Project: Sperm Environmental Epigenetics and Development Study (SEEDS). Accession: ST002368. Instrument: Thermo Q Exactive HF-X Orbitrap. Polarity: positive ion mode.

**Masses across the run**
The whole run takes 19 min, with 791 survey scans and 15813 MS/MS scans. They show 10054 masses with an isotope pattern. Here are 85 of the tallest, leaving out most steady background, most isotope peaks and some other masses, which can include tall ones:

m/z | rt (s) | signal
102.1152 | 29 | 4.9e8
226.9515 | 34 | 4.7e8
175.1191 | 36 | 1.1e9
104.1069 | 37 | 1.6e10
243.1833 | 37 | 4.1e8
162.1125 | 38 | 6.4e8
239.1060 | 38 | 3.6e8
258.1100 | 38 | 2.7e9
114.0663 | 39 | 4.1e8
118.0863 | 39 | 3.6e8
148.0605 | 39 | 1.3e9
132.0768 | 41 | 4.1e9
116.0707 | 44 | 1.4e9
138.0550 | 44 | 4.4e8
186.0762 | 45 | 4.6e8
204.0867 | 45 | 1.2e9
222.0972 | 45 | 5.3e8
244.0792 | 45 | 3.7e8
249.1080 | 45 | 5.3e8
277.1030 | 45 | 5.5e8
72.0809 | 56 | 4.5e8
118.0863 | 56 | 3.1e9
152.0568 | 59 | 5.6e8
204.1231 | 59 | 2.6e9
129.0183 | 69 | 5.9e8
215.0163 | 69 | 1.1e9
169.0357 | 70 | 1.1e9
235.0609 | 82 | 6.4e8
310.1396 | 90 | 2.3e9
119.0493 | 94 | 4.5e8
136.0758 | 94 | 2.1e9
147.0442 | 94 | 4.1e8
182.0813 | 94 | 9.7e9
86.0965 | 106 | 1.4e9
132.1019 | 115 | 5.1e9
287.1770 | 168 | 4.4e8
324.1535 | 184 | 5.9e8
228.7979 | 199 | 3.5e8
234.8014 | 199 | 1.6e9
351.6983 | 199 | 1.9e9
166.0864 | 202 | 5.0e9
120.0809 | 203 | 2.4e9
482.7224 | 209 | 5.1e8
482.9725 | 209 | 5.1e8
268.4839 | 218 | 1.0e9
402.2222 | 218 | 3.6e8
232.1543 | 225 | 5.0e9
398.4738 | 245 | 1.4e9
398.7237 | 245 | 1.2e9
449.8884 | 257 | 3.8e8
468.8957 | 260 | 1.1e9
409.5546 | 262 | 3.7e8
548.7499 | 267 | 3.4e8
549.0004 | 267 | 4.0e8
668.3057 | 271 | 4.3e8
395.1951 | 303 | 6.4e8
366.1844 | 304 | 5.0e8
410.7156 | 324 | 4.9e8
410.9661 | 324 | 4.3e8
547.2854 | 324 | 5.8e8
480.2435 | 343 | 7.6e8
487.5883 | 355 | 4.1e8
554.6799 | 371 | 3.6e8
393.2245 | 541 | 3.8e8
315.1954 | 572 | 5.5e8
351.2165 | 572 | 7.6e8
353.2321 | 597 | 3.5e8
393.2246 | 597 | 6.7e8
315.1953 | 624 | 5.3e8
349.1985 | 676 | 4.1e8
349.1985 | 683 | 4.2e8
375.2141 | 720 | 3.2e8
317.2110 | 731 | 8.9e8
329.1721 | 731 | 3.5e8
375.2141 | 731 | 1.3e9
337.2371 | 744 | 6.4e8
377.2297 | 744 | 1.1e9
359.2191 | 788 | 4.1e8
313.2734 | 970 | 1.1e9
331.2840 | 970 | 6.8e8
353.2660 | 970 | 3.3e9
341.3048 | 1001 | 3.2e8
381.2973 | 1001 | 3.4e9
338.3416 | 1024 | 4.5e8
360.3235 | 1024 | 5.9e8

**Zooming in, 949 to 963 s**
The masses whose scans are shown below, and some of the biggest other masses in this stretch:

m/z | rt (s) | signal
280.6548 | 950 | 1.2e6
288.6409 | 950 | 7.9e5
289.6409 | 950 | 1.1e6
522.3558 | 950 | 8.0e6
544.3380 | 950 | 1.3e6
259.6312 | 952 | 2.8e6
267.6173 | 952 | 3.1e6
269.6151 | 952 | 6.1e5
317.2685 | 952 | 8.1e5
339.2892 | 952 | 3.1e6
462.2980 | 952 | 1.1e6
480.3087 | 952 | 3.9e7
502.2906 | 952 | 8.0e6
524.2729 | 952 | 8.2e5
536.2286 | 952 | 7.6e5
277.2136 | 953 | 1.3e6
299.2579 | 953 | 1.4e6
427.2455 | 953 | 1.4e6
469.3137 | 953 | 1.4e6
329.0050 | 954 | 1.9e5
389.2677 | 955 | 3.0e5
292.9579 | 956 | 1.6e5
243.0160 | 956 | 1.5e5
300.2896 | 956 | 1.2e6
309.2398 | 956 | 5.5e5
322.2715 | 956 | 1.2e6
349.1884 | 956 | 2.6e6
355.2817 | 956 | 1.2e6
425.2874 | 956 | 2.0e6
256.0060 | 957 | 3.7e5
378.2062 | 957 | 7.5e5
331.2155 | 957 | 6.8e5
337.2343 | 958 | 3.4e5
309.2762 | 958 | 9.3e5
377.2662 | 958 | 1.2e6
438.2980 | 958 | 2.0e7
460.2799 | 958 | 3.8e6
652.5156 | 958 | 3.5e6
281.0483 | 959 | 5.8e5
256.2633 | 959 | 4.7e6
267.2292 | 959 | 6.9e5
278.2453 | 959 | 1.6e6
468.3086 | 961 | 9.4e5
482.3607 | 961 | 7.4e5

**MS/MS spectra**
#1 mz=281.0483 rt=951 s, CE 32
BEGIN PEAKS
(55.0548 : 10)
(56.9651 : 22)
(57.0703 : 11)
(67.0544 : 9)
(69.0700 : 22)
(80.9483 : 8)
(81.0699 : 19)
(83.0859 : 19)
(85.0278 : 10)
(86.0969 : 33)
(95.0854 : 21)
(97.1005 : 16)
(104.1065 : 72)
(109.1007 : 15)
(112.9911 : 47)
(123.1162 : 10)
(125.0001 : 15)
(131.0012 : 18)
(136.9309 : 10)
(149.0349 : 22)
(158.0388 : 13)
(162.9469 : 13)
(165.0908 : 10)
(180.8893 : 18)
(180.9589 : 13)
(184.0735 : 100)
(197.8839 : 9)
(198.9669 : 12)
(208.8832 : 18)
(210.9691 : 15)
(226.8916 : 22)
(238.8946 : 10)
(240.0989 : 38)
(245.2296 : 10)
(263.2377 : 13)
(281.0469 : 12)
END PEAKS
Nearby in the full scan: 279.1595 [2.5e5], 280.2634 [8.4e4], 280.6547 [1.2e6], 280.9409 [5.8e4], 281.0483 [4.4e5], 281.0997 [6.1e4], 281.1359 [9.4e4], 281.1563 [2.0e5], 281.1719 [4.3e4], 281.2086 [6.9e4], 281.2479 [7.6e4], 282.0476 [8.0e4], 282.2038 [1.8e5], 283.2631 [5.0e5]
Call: Reads as inorganic or metal-containing ion. A better scan would help confirm this. Estimated probability 0.78. The spectrum may be mixed.

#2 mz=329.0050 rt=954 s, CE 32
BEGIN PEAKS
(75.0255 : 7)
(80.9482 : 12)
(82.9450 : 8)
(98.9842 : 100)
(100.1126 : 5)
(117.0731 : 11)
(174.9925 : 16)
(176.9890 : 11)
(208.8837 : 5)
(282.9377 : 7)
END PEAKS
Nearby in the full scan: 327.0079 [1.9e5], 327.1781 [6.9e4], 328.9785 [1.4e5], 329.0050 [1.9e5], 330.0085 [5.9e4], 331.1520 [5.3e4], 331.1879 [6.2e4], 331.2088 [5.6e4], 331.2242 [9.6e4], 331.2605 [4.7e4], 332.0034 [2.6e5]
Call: Reads as inorganic or metal-containing ion. Estimated probability 0.80.

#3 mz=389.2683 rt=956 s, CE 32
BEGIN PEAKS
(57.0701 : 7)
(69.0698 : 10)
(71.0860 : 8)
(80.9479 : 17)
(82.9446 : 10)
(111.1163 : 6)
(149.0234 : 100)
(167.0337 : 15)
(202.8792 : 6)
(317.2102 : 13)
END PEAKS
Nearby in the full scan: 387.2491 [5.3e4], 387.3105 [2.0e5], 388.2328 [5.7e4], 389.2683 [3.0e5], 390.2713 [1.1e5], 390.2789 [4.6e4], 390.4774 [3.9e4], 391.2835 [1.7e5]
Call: Tentative formulas, best first: C24H37O4+ 0.71. Assuming C24H37O4+: fragments: 167.0337 C8H7O4+, 149.0234 C8H5O3+, 111.1163 C8H15+, 71.0860 C5H11+, 69.0698 C5H9+, 57.0701 C4H9+. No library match.

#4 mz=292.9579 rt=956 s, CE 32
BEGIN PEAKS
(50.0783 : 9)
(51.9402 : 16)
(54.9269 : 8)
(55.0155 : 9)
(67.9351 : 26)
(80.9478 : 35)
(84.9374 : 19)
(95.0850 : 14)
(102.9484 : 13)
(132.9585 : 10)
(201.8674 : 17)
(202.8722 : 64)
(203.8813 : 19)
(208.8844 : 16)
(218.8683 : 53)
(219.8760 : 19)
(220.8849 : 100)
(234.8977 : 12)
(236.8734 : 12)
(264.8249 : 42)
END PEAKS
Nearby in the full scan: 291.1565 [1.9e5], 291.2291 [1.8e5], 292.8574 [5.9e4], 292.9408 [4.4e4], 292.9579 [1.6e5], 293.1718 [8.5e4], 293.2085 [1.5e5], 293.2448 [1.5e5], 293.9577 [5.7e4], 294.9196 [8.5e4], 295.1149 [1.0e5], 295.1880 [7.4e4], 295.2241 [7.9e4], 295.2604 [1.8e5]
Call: Reads as inorganic or metal-containing ion. Estimated probability 0.80. The spectrum may be mixed.

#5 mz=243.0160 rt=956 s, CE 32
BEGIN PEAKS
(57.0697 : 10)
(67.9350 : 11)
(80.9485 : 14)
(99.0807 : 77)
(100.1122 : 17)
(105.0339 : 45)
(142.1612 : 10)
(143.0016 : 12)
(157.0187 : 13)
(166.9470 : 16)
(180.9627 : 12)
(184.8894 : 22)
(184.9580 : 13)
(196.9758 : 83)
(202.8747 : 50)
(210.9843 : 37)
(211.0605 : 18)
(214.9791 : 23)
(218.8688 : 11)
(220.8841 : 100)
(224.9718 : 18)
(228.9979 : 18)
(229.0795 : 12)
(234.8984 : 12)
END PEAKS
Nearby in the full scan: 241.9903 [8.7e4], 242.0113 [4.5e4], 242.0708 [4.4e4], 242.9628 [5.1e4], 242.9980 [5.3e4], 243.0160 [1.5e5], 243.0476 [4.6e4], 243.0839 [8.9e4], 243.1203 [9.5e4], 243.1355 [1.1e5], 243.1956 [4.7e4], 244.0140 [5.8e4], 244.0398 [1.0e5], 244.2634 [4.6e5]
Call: Reads as inorganic or metal-containing ion. Estimated probability 0.80. The spectrum may be mixed.

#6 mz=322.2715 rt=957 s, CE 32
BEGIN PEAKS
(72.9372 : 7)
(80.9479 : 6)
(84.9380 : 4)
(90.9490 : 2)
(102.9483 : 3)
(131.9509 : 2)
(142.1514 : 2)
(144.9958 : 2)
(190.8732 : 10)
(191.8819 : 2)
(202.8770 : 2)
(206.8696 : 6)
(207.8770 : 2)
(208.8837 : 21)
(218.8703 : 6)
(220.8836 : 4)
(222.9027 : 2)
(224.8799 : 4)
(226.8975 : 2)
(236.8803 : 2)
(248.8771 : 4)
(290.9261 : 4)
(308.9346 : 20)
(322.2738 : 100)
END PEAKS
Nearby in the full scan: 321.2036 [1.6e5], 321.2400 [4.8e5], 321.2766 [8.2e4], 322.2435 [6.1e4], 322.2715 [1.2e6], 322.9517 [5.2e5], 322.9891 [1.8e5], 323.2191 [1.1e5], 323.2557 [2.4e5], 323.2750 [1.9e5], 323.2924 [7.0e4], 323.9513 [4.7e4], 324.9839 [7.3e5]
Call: Composition C18H37NNaO2+; not identified further. Another ion of the same compound would help confirm this.

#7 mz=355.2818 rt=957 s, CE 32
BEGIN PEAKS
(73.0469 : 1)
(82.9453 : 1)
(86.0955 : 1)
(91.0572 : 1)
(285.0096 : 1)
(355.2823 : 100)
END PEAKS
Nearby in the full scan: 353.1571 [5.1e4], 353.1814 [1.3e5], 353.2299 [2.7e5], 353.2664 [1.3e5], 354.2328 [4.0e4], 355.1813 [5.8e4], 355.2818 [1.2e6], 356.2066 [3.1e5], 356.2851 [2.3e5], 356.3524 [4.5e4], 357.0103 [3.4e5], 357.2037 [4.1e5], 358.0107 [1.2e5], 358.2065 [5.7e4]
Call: Reads as siloxane background ion. Estimated probability 0.95.

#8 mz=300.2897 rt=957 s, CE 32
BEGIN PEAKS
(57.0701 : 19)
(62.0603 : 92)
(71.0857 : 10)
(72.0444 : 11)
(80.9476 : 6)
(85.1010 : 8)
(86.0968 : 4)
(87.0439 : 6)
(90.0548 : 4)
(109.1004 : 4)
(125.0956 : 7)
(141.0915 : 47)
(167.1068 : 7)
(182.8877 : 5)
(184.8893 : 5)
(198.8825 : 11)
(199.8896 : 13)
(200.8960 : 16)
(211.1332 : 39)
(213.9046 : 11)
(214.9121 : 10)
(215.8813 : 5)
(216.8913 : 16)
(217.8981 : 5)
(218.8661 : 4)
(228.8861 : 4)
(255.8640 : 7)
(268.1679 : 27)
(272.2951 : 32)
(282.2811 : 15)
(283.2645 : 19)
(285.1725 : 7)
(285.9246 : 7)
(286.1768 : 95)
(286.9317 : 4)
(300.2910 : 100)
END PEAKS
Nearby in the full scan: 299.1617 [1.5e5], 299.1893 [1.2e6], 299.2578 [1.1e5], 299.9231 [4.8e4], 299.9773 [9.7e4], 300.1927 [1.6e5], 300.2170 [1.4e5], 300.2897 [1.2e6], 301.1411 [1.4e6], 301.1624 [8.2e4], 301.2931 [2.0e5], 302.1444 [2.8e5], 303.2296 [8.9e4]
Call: [M+H]+ of NAE 16:0, C18H37NO2 (rule-based lipid annotation).
Peak formulas, by exact mass:
m/z 300.2910 C18H38NO2+ (precursor)
m/z 283.2645 C18H35O2+ (NH3 lost)
m/z 272.2951 C17H38NO+ (CO lost)
m/z 141.0915 C8H13O2+
m/z 125.0956 C8H13O+
m/z 90.0548 C3H8NO2+
m/z 87.0439 C4H7O2+
m/z 85.1010 C6H13+
m/z 72.0444 C3H6NO+
m/z 71.0857 C5H11+
m/z 62.0603 C2H8NO+
m/z 57.0701 C4H9+

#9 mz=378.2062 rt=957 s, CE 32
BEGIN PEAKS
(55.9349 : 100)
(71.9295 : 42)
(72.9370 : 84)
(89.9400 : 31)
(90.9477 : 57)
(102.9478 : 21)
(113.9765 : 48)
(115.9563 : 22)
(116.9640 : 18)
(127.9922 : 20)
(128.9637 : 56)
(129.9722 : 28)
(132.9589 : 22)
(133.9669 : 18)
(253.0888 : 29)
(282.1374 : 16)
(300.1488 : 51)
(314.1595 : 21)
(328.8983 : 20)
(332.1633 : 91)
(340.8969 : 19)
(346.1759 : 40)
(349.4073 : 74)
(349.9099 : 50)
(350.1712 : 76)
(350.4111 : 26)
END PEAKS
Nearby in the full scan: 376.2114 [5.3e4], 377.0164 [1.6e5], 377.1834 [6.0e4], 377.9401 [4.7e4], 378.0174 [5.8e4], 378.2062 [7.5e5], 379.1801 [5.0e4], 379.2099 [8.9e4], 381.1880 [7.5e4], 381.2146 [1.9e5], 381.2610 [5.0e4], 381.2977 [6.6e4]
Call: Probably not a sample metabolite as such: iron adduct ion, FeC17H38O5+. Estimated probability 0.71.

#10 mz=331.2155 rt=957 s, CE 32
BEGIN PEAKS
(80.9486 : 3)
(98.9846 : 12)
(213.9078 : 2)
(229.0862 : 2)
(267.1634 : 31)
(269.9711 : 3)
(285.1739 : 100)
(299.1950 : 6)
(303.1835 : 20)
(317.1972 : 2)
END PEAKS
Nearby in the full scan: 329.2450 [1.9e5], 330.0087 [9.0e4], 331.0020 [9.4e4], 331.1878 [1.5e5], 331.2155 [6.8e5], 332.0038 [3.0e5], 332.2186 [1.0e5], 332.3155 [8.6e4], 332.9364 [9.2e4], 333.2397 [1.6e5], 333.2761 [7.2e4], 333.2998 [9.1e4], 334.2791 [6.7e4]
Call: Neutral losses: C2H4 to 303.1835, C2H6O to 285.1739. No confident formula. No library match.

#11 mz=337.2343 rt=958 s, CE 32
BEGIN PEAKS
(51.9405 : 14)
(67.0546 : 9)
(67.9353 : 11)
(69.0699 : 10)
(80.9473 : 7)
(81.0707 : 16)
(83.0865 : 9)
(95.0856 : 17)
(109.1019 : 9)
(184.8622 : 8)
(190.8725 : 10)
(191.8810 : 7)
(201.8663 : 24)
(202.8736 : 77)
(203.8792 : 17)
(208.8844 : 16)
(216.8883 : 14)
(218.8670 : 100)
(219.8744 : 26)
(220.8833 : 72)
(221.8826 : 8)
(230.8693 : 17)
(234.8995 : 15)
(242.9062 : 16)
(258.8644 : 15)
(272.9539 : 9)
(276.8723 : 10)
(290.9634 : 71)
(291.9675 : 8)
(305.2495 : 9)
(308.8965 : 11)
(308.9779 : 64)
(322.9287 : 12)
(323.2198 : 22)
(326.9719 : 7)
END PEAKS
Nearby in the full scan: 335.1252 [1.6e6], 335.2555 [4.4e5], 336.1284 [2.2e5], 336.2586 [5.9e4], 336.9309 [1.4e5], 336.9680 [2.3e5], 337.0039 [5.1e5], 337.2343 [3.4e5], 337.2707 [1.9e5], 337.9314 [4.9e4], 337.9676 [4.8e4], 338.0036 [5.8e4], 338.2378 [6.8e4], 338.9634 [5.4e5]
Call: Low-mass fragments fit 95.0856 C7H11+, 69.0699 C5H9+, 67.0546 C5H7+. No confident formula. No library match. The spectrum may be mixed.

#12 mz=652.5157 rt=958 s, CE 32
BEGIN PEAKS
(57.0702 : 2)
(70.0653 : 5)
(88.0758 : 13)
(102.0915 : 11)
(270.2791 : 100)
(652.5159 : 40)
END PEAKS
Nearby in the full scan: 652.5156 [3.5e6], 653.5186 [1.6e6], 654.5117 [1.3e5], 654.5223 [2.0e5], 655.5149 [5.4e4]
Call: Tentative formulas, best first: C38H70NO7+ 0.87. If right, neutral C38H69NO7, [M+H]+. Assuming C38H70NO7+: fragments: 270.2791 C17H36NO+, 102.0915 C5H12NO+, 88.0758 C4H10NO+, 70.0653 C4H8N+. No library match.

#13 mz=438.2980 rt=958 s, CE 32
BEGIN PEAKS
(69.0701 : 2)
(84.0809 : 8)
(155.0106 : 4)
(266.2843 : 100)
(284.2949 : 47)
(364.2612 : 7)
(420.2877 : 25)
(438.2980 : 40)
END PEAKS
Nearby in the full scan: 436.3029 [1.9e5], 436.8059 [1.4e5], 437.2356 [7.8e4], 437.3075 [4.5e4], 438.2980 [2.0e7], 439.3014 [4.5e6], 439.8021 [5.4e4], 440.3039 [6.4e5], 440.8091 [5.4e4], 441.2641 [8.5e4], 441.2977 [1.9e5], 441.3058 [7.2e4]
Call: [M+H]+ of LPE O-16:1, C21H44NO6P; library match, given at the level the spectrum supports.
Peak formulas, by exact mass:
m/z 438.2980 C21H45NO6P+ (precursor)
m/z 420.2877 C21H43NO5P+ (H2O lost)
m/z 364.2612 C18H39NO4P+ (C3H6O2 lost)
m/z 284.2949 C18H38NO+
m/z 266.2843 C18H36N+
m/z 155.0106 C3H8O5P+
m/z 84.0809 C5H10N+

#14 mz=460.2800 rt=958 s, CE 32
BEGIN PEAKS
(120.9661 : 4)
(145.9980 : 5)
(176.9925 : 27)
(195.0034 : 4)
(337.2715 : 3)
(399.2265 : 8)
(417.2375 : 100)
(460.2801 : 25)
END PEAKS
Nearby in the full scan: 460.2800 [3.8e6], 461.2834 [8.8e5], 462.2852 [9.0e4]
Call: Elutes with scan 13, and together they fit one molecule, C21H44NO6P, as [M+H]+ there and [M+Na]+ here. A weak lead: LPE O-16:1, C21H44NO6P, [M+Na]+. Estimated probability 0.54.
Peak formulas, by exact mass:
m/z 460.2801 C21H44NNaO6P+ (precursor)
m/z 417.2375 C19H39NaO6P+ (C2H5N lost)
m/z 399.2265 C19H37NaO5P+ (C2H7NO lost)
m/z 195.0034 C3H9NaO6P+
m/z 176.9925 C3H7NaO5P+
m/z 145.9980 C2H6NNaO3P+

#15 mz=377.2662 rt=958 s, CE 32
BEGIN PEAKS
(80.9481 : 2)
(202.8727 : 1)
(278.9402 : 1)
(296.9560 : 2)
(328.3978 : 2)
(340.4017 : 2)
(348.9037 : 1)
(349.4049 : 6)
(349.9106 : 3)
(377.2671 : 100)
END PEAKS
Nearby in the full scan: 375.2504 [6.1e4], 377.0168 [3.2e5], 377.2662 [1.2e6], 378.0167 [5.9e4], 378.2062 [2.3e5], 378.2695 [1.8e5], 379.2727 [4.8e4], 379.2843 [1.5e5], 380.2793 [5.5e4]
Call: Composition C21H38NaO4+; not identified further. Another ion of the same compound would help confirm this.

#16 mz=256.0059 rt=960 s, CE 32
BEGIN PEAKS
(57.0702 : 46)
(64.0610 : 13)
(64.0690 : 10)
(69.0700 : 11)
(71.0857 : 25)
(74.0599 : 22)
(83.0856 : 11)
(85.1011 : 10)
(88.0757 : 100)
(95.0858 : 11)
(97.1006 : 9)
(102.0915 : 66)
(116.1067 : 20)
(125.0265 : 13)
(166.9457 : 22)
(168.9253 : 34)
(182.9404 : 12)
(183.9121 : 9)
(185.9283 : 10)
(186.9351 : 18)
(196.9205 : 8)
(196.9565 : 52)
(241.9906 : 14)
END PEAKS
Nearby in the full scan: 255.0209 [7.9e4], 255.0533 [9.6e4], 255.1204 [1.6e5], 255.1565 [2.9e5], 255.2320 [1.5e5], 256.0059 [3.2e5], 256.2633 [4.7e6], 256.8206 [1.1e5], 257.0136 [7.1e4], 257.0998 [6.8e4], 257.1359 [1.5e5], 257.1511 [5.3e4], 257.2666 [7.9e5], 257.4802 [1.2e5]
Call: No confident formula. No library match. The spectrum may be mixed.

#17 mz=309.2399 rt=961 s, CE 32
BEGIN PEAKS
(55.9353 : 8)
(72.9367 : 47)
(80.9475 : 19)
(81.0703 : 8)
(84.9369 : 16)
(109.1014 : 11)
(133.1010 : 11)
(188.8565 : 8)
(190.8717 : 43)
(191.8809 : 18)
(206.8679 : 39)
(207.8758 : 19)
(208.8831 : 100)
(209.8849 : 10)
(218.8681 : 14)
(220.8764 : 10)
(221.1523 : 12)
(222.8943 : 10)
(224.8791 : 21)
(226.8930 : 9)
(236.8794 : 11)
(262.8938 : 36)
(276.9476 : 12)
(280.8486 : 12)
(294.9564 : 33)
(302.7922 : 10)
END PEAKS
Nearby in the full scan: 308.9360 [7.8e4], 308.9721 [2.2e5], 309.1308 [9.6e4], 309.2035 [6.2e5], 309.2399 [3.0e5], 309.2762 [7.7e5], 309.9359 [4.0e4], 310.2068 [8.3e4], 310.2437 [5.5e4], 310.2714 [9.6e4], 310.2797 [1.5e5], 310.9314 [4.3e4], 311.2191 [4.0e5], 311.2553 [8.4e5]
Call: Low-mass fragments fit 109.1014 C8H13+, 81.0703 C6H9+. No confident formula. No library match. The spectrum may be mixed.

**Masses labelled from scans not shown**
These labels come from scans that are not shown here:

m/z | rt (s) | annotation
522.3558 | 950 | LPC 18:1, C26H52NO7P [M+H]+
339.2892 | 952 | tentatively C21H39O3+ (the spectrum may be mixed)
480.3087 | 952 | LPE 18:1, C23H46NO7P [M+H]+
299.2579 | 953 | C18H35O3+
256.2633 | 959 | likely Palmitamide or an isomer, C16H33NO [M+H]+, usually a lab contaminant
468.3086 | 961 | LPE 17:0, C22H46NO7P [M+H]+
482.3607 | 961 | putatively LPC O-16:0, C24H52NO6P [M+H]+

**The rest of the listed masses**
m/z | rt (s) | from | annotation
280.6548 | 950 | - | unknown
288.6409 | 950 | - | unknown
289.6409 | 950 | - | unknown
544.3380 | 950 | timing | probably [M+Na]+ of the molecule that gives 522.3558 (LPC 18:1)
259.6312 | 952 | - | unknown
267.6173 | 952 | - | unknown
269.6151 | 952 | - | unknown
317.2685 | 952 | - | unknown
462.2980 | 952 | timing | probably [M+H-H2O]+ of the molecule that gives 480.3087 (LPE 18:1)
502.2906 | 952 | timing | probably [M+Na]+ of the molecule that gives 480.3087 (LPE 18:1)
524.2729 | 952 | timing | probably [M+2Na-H]+ of the molecule that gives 480.3087 (LPE 18:1)
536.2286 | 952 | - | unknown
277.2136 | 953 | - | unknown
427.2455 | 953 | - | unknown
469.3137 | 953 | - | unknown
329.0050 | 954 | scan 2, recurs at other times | probably an inorganic or metal-containing ion (perhaps background, or a peak's tail)
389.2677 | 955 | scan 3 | unknown
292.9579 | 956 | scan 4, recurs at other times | probably an inorganic or metal-containing ion (perhaps background, or a peak's tail)
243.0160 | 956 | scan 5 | probably an inorganic or metal-containing ion
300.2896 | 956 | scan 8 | NAE 16:0, C18H37NO2 [M+H]+
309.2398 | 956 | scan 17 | unknown
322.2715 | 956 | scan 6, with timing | probably [M+Na]+ of the molecule that gives 300.2896 (NAE 16:0)
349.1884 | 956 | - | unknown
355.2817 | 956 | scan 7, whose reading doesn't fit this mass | unknown
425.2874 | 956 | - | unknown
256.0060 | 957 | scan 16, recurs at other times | unknown (perhaps background, or a peak's tail)
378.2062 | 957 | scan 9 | probably an iron adduct ion
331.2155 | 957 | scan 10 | unknown
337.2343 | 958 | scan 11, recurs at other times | unknown (perhaps background, or a peak's tail)
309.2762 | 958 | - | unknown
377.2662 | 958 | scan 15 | probably C21H38NaO4+
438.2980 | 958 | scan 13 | putatively LPE O-16:1, C21H44NO6P [M+H]+
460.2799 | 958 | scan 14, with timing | probably [M+Na]+ of the molecule that gives 438.2980 (putatively LPE O-16:1)
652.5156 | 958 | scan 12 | unknown
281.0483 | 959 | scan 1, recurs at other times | probably an inorganic or metal-containing ion (perhaps background, or a peak's tail)
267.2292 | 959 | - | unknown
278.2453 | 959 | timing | probably [M+Na]+ of the molecule that gives 256.2633 (likely Palmitamide or an isomer), usually a lab contaminant

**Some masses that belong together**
- At 950 s, 2 masses probably come from one molecule, LPC 18:1 (C26H52NO7P): 522.3558 [M+H]+ and 544.3380 [M+Na]+.
- At 952 s, 4 masses probably come from one molecule, LPE 18:1 (C23H46NO7P): 480.3087 [M+H]+, 502.2906 [M+Na]+, 462.2980 [M+H-H2O]+ and 524.2729 [M+2Na-H]+.
- At 956 s, 2 masses probably come from one molecule, NAE 16:0 (C18H37NO2): 300.2896 [M+H]+ and 322.2715 [M+Na]+.
- At 958 s, 2 masses probably come from one molecule, putatively LPE O-16:1 (C21H44NO6P): 438.2980 [M+H]+ and 460.2799 [M+Na]+.
- At 959 s, 2 masses probably come from one molecule, likely Palmitamide or an isomer (C16H33NO), usually a lab contaminant: 256.2633 [M+H]+ and 278.2453 [M+Na]+.